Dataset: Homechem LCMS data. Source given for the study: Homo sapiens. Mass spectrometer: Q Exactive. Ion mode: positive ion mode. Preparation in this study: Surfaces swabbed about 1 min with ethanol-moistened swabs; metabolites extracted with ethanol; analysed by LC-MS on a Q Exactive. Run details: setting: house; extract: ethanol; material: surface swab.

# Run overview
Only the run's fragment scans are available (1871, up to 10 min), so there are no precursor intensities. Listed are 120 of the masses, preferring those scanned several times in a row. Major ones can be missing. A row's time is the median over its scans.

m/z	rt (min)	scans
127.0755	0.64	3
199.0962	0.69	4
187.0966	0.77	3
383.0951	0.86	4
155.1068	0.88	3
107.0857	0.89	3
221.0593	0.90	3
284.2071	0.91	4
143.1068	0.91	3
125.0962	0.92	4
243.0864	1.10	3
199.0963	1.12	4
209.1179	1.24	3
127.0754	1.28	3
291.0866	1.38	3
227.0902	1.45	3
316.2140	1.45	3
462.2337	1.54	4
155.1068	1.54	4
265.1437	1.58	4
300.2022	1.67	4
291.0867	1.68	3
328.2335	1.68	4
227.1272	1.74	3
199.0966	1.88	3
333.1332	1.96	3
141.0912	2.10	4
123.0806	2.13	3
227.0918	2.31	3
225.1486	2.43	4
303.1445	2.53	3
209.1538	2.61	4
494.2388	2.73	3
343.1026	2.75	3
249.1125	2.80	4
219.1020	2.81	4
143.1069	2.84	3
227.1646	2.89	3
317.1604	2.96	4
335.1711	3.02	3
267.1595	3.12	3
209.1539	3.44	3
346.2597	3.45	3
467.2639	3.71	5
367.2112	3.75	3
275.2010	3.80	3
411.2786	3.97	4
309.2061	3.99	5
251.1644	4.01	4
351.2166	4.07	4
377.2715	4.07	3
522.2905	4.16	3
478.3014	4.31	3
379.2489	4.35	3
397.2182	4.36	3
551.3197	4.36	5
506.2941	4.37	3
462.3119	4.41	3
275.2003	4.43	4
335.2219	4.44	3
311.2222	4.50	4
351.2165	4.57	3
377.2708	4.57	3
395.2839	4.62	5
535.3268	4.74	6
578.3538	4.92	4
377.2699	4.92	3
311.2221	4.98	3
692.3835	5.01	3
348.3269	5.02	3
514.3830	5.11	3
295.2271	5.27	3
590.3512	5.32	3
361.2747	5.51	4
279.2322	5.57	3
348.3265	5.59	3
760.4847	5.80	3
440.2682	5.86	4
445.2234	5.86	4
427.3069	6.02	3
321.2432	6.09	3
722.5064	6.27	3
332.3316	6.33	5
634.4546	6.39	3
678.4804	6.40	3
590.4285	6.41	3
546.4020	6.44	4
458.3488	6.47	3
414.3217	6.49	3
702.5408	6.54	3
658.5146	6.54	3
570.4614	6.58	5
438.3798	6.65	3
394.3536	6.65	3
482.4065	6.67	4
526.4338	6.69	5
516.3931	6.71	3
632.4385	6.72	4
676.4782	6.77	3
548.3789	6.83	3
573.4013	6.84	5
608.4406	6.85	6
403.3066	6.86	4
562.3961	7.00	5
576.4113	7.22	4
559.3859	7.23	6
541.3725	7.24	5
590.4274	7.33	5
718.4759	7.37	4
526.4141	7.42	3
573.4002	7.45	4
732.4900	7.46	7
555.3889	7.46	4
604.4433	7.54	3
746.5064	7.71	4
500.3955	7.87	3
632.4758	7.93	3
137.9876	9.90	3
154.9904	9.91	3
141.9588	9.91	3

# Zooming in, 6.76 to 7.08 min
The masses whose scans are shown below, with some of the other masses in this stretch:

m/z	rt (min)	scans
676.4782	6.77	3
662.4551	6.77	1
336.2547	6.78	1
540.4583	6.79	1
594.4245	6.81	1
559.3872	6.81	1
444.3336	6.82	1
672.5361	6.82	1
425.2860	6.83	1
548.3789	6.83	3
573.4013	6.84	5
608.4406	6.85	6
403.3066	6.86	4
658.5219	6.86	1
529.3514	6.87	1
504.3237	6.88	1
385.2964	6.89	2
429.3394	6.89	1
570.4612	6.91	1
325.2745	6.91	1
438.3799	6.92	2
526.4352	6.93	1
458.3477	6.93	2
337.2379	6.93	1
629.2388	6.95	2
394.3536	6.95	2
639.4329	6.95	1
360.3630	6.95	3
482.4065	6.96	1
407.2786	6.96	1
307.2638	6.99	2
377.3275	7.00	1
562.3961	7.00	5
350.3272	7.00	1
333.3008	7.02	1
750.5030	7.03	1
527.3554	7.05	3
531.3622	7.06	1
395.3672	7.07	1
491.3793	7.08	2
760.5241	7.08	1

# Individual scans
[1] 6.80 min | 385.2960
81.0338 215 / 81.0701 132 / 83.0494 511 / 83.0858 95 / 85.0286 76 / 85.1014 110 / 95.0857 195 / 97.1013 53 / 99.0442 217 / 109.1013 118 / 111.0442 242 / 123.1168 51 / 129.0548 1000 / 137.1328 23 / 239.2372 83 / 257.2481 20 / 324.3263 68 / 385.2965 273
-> Tentatively Span 40, CCCCCCCCCCCCCCCC(=O)OCC(O)C1OCC(O)C1O or a related isomer (C22H42O6, [M+H-H2O]+). Estimated probability 0.55.

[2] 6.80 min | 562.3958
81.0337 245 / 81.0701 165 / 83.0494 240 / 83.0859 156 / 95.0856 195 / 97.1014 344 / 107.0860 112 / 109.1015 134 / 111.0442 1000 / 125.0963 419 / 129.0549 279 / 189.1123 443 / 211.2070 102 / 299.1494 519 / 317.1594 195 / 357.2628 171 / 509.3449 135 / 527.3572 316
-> C29H56NO9+; most likely C29H52O9 as [M+NH4]+. No structure assigned. Estimated probability 0.93.

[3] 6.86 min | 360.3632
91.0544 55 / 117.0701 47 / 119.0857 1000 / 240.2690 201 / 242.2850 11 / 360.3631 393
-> Ion formula C25H46N+; adduct and structure open. Estimated probability 1.00.

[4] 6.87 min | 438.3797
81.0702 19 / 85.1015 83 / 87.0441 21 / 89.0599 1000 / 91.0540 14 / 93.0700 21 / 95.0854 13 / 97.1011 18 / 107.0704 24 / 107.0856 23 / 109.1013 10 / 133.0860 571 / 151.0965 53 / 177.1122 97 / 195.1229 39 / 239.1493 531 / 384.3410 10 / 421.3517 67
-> C23H52NO6+; most likely C23H48O6 as [M+NH4]+. No structure assigned. Estimated probability 0.95. Class: Organooxygen compounds.
Candidates for C23H48O6 [M+NH4]+, with the chance of each: 22% 2-[2-[2-[2-(2-tridecoxyethoxy)ethoxy]ethoxy]ethoxy]ethanol, CCCCCCCCCCCCCOCCOCCOCCOCCOCCO; 5% CCCCCCCCCCCC(C)OCCOCCOCCOCCOCCO (in silico); 73% something else

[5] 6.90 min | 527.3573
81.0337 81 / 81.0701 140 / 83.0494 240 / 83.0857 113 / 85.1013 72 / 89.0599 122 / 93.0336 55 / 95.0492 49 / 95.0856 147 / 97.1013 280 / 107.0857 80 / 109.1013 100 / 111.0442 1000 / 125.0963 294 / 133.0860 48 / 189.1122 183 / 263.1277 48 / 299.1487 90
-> Ion formula probably C29H51O8+. This ion alone may not settle the call. Estimated probability 0.74.

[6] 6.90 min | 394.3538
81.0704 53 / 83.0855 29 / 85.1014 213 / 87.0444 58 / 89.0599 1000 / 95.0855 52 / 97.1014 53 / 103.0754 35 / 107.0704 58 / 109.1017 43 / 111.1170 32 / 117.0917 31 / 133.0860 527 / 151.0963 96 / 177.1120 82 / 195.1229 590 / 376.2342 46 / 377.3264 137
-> C21H48NO5+; most likely C21H44O5 as [M+NH4]+. No structure assigned. Estimated probability 0.95. Class: Organooxygen compounds.
Candidates for C21H44O5 [M+NH4]+, with the chance of each: 13% 2-[2-[2-(2-tridecoxyethoxy)ethoxy]ethoxy]ethanol, CCCCCCCCCCCCCOCCOCCOCCOCCO; 6% 2-[2-[2-(2-tridecan-7-yloxyethoxy)ethoxy]ethoxy]ethanol, CCCCCCC(CCCCCC)OCCOCCOCCOCCO; 4% CCCCCCCCCCCC(C)OCCOCCOCCOCCO (in silico); 77% something else

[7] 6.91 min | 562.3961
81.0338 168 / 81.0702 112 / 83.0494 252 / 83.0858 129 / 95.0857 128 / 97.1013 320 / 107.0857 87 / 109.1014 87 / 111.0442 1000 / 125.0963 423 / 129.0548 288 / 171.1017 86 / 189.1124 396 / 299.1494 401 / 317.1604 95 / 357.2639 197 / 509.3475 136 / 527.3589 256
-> C29H56NO9+; most likely C29H52O9 as [M+NH4]+. No structure assigned. Estimated probability 0.93.

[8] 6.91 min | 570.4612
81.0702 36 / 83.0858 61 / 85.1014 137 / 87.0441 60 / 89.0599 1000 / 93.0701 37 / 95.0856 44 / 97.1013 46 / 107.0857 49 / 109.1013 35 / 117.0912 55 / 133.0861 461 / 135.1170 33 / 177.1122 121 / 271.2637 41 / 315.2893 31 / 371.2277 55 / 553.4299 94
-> C29H64NO9+; most likely C29H60O9 as [M+NH4]+. No structure assigned. Estimated probability 0.96. Class: Organooxygen compounds.

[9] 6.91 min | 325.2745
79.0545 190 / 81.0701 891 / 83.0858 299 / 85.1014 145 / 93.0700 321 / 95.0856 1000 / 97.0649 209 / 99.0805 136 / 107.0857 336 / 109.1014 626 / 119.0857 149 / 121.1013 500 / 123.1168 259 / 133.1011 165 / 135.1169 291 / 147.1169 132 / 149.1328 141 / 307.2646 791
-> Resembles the [M+H]+ spectrum of FA 20:2 (m/z 309.2788); the precursor differs by +O. (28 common, 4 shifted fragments) So [M+H]+ of C20H36O3. Probably an extra oxygen (hydroxylated or oxidized form); the site is not known. Treat the relationship as a lead only.

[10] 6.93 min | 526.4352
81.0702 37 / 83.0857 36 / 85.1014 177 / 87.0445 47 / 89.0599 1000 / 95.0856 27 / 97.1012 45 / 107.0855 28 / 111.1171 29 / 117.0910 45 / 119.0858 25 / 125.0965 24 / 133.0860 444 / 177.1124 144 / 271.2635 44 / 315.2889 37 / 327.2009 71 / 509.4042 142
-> Low-mass fragments fit 89.0599 C4H9O2+, 85.1014 C6H13+. Commonly read as 89.0599 (polyethylene glycol unit), though other structures fit. Formula: undetermined. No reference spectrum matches.

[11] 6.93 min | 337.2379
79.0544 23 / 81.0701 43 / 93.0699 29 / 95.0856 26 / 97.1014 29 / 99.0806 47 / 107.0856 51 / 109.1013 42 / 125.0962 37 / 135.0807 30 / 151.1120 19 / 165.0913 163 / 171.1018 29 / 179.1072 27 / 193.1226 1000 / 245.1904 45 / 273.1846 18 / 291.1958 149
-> Ion formula C20H33O4+; adduct and structure open. Estimated probability 0.99. Class: Fatty Acyls.

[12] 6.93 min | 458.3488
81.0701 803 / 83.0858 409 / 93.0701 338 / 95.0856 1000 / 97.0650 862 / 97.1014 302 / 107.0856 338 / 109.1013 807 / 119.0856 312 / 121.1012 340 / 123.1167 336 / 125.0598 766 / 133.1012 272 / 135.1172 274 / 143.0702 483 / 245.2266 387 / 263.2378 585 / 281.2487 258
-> Low-mass fragments fit 125.0598 C7H9O2+, 109.1013 C8H13+, 97.0650 C6H9O+, 95.0856 C7H11+, 81.0701 C6H9+. Candidate ion formulas, none certain: C25H48NO6+, score 0.85. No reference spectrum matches.

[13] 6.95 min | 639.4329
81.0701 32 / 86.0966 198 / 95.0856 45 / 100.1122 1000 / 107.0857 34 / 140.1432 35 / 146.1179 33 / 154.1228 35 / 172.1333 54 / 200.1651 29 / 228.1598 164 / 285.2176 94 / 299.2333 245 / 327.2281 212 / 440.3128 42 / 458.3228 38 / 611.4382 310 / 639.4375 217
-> C33H59N4O8+; most likely C33H58N4O8 as [M+H]+. No structure assigned. Estimated probability 0.98. Class: Peptidomimetics.

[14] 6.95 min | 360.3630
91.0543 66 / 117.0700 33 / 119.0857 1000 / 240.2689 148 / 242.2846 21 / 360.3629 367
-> Ion formula C25H46N+; adduct and structure open. Estimated probability 1.00.

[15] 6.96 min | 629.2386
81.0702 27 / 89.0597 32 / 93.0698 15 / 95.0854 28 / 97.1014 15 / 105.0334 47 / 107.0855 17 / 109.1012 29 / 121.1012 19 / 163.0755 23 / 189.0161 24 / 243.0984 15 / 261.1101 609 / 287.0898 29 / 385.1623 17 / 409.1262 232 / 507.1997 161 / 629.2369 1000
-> C34H38NaO10+; most likely C34H38O10 as [M+Na]+. No structure assigned. Estimated probability 0.80.

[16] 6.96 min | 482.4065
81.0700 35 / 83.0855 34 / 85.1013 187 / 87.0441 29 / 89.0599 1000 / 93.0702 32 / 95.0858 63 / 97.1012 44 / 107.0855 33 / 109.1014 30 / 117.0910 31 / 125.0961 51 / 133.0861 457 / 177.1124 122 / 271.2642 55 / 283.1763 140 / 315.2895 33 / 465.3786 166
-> C25H56NO7+; most likely C25H52O7 as [M+NH4]+. No structure assigned. Estimated probability 0.96. Class: Organooxygen compounds.

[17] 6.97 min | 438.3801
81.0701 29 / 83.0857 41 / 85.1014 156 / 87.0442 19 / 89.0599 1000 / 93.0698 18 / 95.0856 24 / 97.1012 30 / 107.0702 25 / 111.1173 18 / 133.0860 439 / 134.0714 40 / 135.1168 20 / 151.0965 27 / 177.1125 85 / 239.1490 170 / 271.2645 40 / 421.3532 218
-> C23H52NO6+; most likely C23H48O6 as [M+NH4]+. No structure assigned. Estimated probability 0.97. Class: Organooxygen compounds.

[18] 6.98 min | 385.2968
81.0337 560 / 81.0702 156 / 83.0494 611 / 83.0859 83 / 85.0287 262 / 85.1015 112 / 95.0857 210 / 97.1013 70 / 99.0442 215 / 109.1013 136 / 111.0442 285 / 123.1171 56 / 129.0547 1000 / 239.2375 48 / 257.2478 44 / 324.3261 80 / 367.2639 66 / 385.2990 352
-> Tentatively Span 40, CCCCCCCCCCCCCCCC(=O)OCC(O)C1OCC(O)C1O or a related isomer (C22H42O6, [M+H-H2O]+). Estimated probability 0.55.

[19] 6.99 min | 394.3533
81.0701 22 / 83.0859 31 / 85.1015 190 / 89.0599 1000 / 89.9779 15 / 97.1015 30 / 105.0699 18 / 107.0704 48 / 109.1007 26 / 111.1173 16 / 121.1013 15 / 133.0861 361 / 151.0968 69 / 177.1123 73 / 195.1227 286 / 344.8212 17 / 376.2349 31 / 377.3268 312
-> C21H48NO5+; most likely C21H44O5 as [M+NH4]+. No structure assigned. Estimated probability 0.94.
Candidates for C21H44O5 [M+NH4]+, with the chance of each: 13% 2-[2-[2-(2-tridecoxyethoxy)ethoxy]ethoxy]ethanol, CCCCCCCCCCCCCOCCOCCOCCOCCO; 6% 2-[2-[2-(2-tridecan-7-yloxyethoxy)ethoxy]ethoxy]ethanol, CCCCCCC(CCCCCC)OCCOCCOCCOCCO; 4% CCCCCCCCCCCC(C)OCCOCCOCCOCCO (in silico); 77% something else

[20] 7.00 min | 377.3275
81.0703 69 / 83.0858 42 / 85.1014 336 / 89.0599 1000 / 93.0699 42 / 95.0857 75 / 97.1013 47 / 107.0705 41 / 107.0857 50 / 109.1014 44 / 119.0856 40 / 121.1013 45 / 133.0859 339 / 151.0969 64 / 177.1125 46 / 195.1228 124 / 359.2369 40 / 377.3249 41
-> Appears at about the same time as scan 6, and together they fit one molecule, C21H44O5, as [M+NH4]+ there and [M+H]+ here. Tentatively 2-[2-[2-(2-tridecoxyethoxy)ethoxy]ethoxy]ethanol, CCCCCCCCCCCCCOCCOCCOCCOCCO or a related isomer (C21H44O5, [M+H]+). Estimated probability 0.60. Class: Organooxygen compounds.

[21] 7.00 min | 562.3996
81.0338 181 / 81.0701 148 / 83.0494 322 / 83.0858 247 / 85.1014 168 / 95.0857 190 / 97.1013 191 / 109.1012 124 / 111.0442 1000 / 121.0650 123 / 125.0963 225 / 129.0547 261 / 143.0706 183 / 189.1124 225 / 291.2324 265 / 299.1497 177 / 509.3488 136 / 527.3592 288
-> Low-mass fragments fit 129.0547 C6H9O3+, 111.0442 C6H7O2+, 97.1013 C7H13+, 83.0858 C6H11+, 83.0494 C5H7O+. Formula: undetermined. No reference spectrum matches.

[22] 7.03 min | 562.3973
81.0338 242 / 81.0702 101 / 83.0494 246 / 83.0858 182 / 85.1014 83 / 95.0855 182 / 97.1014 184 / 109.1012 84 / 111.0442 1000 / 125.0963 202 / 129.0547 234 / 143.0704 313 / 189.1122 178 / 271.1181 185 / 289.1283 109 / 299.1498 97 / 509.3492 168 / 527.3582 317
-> C29H56NO9+; most likely C29H52O9 as [M+NH4]+. No structure assigned. Estimated probability 0.81.

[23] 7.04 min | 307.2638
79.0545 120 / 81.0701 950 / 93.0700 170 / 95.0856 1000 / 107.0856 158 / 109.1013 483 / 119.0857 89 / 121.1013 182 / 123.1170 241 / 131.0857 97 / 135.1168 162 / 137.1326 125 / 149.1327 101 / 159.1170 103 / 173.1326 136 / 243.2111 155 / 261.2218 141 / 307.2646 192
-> Comes out with scan 9, and together they fit one molecule, C20H36O3, as [M+H]+ there and [M+H-H2O]+ here. So this ion is probably C20H35O2+.

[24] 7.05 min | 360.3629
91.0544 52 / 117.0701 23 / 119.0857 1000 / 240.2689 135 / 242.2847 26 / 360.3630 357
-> Tentatively (4-ethylphenyl)methyl-dimethyl-tetradecylazanium, CCCCCCCCCCCCCC[N+](C)(C)Cc1ccc(CC)cc1 or a related isomer (C25H46N, [M]+). Estimated probability 0.62.

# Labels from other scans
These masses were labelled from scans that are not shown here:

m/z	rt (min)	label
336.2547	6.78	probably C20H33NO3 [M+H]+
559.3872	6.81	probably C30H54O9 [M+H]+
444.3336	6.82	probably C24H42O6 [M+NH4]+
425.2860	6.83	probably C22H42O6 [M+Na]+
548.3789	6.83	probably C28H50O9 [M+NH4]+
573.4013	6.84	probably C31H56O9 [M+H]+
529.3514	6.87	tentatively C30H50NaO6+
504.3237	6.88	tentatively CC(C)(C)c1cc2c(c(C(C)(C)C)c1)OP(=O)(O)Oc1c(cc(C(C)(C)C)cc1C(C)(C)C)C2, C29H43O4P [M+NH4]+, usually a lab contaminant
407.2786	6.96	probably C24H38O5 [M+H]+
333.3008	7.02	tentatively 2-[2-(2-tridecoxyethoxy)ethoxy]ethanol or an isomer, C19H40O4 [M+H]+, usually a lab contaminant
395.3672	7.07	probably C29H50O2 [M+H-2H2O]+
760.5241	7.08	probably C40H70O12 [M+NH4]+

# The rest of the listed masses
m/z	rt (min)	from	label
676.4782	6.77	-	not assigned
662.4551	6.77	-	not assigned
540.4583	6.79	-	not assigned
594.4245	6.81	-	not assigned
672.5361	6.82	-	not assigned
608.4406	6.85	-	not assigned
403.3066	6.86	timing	probably [M+H]+ of the molecule that gives 385.2964 (tentatively Span 40 or an isomer), usually a lab contaminant
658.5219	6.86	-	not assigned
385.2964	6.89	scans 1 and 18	tentatively Span 40 or an isomer, C22H42O6 [M+H-H2O]+, usually a lab contaminant
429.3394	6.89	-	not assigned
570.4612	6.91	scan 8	probably C29H60O9 [M+NH4]+, in a PEG-type series, so probably a contaminant
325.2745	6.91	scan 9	probably C20H36O3 [M+H]+
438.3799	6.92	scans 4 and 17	probably C23H48O6 [M+NH4]+, in a PEG-type series, so probably a contaminant
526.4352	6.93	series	likely an ethoxylated polymer, one of a series with steps of C2H4O
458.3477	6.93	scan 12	not assigned
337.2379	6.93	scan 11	C20H33O4+
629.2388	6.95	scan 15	probably C34H38O10 [M+Na]+
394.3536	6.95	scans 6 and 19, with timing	probably [M+NH4]+ of the molecule that gives 377.3275 (C21H44O5), usually a lab contaminant
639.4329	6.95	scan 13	probably C33H58N4O8 [M+H]+
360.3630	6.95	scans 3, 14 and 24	tentatively (4-ethylphenyl)methyl-dimethyl-tetradecylazanium or an isomer, C25H46N [M]+, usually a lab contaminant
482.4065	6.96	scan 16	probably C25H52O7 [M+NH4]+, in a PEG-type series, so probably a contaminant
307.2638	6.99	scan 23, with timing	probably [M+H-H2O]+ of the molecule that gives 325.2745 (C20H36O3)
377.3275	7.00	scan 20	tentatively 2-[2-[2-(2-tridecoxyethoxy)ethoxy]ethoxy]ethanol or an isomer, C21H44O5 [M+H]+, usually a lab contaminant
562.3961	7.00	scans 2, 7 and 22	probably C29H52O9 [M+NH4]+
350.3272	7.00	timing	probably [M+NH4]+ of the molecule that gives 333.3008 (tentatively 2-[2-(2-tridecoxyethoxy)ethoxy]ethanol or an isomer), usually a lab contaminant
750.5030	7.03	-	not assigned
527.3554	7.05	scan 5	tentatively C29H51O8+
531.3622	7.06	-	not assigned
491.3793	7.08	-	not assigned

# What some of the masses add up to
- At 6.89 min, 2 masses probably come from one molecule, tentatively Span 40 or an isomer (C22H42O6), usually a lab contaminant: 385.2964 [M+H-H2O]+ and 403.3066 [M+H]+.
- At 6.91 min, 2 masses probably come from one molecule, C20H36O3: 325.2745 [M+H]+ and 307.2638 [M+H-H2O]+.
- At 7.00 min, 2 masses probably come from one molecule, tentatively 2-[2-[2-(2-tridecoxyethoxy)ethoxy]ethoxy]ethanol or an isomer (C21H44O5), usually a lab contaminant: 377.3275 [M+H]+ and 394.3536 [M+NH4]+.
- At 7.02 min, 2 masses probably come from one molecule, tentatively 2-[2-(2-tridecoxyethoxy)ethoxy]ethanol or an isomer (C19H40O4), usually a lab contaminant: 333.3008 [M+H]+ and 350.3272 [M+NH4]+.